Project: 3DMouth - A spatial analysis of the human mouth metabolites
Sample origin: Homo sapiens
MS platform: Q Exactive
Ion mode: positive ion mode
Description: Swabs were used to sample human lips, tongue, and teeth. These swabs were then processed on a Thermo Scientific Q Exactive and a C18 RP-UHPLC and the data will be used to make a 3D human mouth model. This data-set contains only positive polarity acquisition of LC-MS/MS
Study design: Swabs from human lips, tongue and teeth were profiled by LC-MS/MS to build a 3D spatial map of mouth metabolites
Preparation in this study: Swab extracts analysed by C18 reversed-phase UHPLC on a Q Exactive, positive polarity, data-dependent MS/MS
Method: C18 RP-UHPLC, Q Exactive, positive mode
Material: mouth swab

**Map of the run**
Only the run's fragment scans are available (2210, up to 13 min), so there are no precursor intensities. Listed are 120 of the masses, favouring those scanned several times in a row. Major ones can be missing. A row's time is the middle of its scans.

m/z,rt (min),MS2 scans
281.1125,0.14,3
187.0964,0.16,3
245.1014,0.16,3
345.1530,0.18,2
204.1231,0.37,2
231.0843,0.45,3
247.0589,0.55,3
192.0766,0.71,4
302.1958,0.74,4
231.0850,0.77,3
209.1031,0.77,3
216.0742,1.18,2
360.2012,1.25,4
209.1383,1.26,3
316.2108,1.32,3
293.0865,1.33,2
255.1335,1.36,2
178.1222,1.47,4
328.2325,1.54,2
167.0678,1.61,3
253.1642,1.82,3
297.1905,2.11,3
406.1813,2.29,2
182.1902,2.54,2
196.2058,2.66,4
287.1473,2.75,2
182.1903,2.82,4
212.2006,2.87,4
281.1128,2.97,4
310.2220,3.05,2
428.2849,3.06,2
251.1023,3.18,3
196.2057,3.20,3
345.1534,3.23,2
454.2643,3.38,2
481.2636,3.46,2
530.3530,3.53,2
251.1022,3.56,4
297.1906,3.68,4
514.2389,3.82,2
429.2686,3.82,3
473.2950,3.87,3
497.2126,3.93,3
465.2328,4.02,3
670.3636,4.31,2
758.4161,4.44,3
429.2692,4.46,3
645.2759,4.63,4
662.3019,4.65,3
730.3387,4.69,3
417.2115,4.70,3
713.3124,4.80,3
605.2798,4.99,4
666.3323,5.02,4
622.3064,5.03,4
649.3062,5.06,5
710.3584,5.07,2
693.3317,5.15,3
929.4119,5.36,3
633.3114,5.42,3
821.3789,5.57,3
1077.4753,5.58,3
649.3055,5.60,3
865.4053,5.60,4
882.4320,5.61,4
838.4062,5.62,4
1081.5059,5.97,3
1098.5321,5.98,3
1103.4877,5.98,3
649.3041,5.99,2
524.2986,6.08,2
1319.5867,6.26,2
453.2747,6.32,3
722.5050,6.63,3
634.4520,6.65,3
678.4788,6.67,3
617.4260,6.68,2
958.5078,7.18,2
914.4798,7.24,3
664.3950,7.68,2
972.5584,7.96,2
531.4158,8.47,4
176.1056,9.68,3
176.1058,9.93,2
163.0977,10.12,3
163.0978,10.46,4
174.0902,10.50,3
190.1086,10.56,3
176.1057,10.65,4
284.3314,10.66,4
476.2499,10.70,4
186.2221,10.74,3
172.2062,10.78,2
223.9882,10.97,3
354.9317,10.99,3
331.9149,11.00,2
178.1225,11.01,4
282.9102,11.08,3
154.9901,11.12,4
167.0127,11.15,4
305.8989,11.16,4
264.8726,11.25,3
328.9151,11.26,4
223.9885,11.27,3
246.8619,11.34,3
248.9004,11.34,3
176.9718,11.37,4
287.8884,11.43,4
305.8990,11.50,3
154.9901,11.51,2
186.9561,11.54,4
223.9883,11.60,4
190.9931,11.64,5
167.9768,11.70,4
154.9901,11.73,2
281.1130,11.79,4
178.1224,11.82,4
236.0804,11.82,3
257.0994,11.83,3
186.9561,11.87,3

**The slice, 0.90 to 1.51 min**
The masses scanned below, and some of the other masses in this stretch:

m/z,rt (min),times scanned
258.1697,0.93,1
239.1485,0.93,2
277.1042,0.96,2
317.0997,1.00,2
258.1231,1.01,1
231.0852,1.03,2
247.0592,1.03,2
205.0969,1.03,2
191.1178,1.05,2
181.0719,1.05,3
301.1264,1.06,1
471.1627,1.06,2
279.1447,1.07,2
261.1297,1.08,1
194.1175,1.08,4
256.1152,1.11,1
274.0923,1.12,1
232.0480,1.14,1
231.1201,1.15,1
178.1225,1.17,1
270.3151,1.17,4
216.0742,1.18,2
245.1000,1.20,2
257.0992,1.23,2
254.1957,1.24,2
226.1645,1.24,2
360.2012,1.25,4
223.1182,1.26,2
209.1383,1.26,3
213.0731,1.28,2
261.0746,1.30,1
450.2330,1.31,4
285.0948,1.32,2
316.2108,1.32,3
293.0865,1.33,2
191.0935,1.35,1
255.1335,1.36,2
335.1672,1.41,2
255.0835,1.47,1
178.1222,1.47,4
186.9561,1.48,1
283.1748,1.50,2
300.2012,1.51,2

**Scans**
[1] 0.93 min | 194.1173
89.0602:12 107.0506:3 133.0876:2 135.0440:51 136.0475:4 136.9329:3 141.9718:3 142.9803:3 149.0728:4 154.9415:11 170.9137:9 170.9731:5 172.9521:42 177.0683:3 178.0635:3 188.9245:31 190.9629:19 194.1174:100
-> Ion formula C11H16NO2+; adduct and structure open. This scan alone may not settle the call.

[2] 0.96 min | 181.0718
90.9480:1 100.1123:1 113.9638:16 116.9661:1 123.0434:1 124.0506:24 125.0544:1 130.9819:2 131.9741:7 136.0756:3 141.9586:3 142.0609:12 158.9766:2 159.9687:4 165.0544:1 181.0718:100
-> [M+H]+ of C7H8N4O2, probably Theophylline, Cn1c(=O)c2[nH]cnc2n(C)c1=O. Class: Imidazopyrimidines.
Candidates for C7H8N4O2 [M+H]+, with the chance of each:
  Theophylline, Cn1c(=O)c2[nH]cnc2n(C)c1=O: 83%
  Paraxanthine, Cn1c(O)nc2ncn(C)c2c1=O: 7%
  none of these: 10%
Fragment ions:
  181.0718 C7H9N4O2+ (precursor)
  142.0609 C5H8N3O2+ loss of C2HN
  136.0756 C6H8N4+•
  124.0506 C5H6N3O+ loss of C2H3NO

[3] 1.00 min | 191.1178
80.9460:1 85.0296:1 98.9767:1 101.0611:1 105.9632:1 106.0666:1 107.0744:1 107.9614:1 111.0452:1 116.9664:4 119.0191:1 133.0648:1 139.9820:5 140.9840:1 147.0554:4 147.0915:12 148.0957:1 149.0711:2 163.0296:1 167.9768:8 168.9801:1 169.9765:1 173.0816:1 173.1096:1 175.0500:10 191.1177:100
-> Ion formula probably C11H15N2O+. This scan alone may not settle the call.

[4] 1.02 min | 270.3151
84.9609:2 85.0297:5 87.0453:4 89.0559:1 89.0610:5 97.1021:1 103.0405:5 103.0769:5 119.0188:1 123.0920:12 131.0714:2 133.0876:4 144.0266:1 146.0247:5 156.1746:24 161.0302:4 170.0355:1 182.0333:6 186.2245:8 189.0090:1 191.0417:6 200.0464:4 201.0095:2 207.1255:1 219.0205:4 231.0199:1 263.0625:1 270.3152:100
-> Ion formula probably C18H40N+.

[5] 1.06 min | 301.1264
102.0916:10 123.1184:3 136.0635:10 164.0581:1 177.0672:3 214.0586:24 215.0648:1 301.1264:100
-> C13H18N4NaO3+; most likely C13H18N4O3 as [M+Na]+. No structure assigned. This ion alone may not settle the call.
Fragment ions:
  301.1264 C13H18N4NaO3+ (precursor)
  214.0586 C9H9N3NaO2+ loss of C4H9NO
  136.0635 C7H8N2O+•
  102.0916 C5H12NO+

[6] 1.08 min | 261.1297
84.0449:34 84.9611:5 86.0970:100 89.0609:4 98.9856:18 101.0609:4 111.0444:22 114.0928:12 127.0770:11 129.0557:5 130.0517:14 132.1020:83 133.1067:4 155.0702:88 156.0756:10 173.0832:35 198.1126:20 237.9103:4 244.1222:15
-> No annotation.

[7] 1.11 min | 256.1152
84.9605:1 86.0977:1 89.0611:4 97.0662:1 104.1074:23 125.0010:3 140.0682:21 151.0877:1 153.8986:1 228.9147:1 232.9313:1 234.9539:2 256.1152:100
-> C10H19NNaO5+; most likely C10H19NO5 as [M+Na]+. No structure assigned. This scan alone may not settle the call.
Fragment ions:
  256.1152 C10H19NNaO5+ (precursor)
  140.0682 C5H11NNaO2+
  104.1074 C5H14NO+
  86.0977 C5H12N+

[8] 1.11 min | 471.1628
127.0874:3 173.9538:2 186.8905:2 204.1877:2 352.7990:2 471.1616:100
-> Ion formula probably C20H32KO10+. This ion alone may not settle the call.

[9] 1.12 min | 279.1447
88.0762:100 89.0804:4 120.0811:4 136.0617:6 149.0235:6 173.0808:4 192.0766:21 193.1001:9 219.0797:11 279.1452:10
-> Appears at about the same time as scan 5, and together they fit one molecule, C13H18N4O3, as [M+Na]+ there and [M+H]+ here. That would make the ion C13H19N4O3+.
Fragment ions:
  279.1452 C13H19N4O3+ (precursor)
  192.0766 C9H10N3O2+ loss of C4H9NO
  149.0235 C8H5O3+
  120.0811 C8H10N+
  88.0762 C4H10NO+

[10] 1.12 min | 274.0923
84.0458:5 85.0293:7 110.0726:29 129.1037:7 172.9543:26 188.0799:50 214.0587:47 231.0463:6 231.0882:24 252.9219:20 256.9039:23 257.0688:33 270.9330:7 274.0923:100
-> Ion formula probably C10H13N5NaO3+. This ion alone may not settle the call.

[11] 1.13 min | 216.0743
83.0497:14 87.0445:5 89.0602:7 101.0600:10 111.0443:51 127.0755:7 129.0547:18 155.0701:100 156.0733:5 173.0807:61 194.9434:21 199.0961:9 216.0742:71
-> Ion formula C9H11N3NaO2+; adduct and structure open. This ion alone may not settle the call.

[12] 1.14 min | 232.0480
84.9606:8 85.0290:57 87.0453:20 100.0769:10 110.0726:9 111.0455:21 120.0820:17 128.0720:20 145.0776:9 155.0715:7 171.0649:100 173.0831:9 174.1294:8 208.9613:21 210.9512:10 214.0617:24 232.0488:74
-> By mass alone: 100.0769 C5H10NO+, 87.0453 C4H7O2+, 85.0290 C4H5O2+. Formula candidates: C8H11ClN3O3+, score 0.23.

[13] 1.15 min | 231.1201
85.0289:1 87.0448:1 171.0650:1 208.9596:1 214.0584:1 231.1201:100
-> Ion formula probably C9H20NaO5+. This scan alone may not settle the call.

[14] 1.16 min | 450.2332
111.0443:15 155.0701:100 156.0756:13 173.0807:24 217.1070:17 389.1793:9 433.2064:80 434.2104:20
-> [M+NH4]+ of C20H32O10, probably 1,4,7,14,17,20-hexaoxacyclohexacosane-8,13,21,26-tetrone, O=C1CCCCC(=O)OCCOCCOC(=O)CCCCC(=O)OCCOCCO1. Class: Carboxylic acids and derivatives.
Candidates for C20H32O10 [M+NH4]+, with the chance of each:
  1,4,7,14,17,20-hexaoxacyclohexacosane-8,13,21,26-tetrone, O=C1CCCCC(=O)OCCOCCOC(=O)CCCCC(=O)OCCOCCO1: 74%
  none of these: 26%
Fragment ions:
  433.2064 C20H33O10+ loss of NH3
  389.1793 C18H29O9+ loss of C2H7NO
  217.1070 C10H17O5+
  111.0443 C6H7O2+

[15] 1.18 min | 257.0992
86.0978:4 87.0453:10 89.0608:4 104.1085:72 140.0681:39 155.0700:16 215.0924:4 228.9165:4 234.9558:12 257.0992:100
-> Ion formula C10H18NaO6+; adduct and structure open. This ion alone may not settle the call.

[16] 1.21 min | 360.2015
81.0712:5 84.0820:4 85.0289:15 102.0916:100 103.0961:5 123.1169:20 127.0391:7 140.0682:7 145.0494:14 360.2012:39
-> Ion formula probably C17H30NO7+. This scan alone may not settle the call.
Fragment ions:
  360.2012 C17H30NO7+ (precursor)
  145.0494 C6H9O4+
  127.0391 C6H7O3+
  123.1169 C9H15+
  102.0916 C5H12NO+
  85.0289 C4H5O2+
  84.0820 C5H10N+

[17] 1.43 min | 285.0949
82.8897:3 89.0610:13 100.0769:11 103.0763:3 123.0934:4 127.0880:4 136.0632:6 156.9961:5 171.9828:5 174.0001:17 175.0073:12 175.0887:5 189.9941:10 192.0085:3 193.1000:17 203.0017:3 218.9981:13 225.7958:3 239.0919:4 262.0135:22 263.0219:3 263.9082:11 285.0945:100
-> Ion formula probably C11H18NaO7+. This ion alone may not settle the call.

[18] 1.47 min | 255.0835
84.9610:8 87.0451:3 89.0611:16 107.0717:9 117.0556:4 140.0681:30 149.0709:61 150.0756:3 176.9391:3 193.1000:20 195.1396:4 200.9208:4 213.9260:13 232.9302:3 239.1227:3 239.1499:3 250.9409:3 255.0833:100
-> Ion formula probably C10H16NaO6+. This ion alone may not settle the call.

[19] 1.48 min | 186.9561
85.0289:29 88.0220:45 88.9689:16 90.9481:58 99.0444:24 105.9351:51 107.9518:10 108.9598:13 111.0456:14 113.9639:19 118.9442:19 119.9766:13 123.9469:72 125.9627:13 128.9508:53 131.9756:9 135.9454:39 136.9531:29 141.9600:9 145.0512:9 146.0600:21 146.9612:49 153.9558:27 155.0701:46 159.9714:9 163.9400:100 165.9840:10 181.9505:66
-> Likely inorganic or metal-containing ion.

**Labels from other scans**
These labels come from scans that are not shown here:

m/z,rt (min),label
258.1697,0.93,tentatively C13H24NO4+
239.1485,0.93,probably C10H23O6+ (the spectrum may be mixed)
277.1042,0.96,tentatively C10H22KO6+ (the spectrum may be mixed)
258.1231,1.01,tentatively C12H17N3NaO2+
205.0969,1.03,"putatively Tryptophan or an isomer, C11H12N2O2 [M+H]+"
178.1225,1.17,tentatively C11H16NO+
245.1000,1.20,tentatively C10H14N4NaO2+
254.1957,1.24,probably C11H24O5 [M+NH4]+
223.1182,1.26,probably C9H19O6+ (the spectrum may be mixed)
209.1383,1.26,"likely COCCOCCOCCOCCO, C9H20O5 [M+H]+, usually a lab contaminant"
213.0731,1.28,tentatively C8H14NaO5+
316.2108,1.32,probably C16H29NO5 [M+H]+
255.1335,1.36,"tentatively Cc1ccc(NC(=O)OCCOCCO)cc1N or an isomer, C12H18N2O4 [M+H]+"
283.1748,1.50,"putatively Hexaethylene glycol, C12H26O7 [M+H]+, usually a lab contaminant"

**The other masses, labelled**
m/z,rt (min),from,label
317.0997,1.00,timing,probably [M+K]+ of the molecule that gives 279.1447 (C13H18N4O3)
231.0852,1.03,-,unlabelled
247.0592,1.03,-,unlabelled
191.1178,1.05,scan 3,tentatively C11H15N2O+
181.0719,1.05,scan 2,"likely Theophylline, C7H8N4O2 [M+H]+"
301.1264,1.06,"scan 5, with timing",probably [M+Na]+ of the molecule that gives 279.1447 (C13H18N4O3)
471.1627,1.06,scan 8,tentatively C20H32KO10+
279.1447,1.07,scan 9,probably C13H18N4O3 [M+H]+
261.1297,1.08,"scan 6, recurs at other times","unlabelled (perhaps background, or a peak's tail)"
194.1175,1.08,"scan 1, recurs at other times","probably C11H16NO2+ (perhaps background, or a peak's tail)"
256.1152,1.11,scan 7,probably C10H19NO5 [M+Na]+
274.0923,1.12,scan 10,tentatively C10H13N5NaO3+
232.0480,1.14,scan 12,unlabelled
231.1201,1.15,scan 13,tentatively C9H20NaO5+
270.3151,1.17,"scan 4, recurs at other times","tentatively C18H40N+ (perhaps background, or a peak's tail)"
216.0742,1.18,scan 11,probably C9H11N3NaO2+
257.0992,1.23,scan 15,probably C10H18NaO6+
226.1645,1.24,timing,"probably [M+NH4]+ of the molecule that gives 209.1383 (likely COCCOCCOCCOCCO), usually a lab contaminant"
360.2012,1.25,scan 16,tentatively C17H30NO7+
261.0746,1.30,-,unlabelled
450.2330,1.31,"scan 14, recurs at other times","likely 1,4,7,14,17,20-hexaoxacyclohexacosane-8,13,21,26-tetrone, C20H32O10 [M+NH4]+, usually a lab contaminant (perhaps background, or a peak's tail)"
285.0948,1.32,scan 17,tentatively C11H18NaO7+
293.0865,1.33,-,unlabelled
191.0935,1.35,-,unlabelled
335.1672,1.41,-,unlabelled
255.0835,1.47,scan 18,tentatively C10H16NaO6+
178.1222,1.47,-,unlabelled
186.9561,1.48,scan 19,probably an inorganic or metal-containing ion
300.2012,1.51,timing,"probably [M+NH4]+ of the molecule that gives 283.1748 (putatively Hexaethylene glycol), usually a lab contaminant"

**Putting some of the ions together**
- At 1.07 min, 3 masses probably come from one molecule, C13H18N4O3: 279.1447 [M+H]+, 301.1264 [M+Na]+ and 317.0997 [M+K]+.
- At 1.26 min, 2 masses probably come from one molecule, likely COCCOCCOCCOCCO (C9H20O5), usually a lab contaminant: 209.1383 [M+H]+ and 226.1645 [M+NH4]+.
- At 1.50 min, 2 masses probably come from one molecule, putatively Hexaethylene glycol (C12H26O7), usually a lab contaminant: 283.1748 [M+H]+ and 300.2012 [M+NH4]+.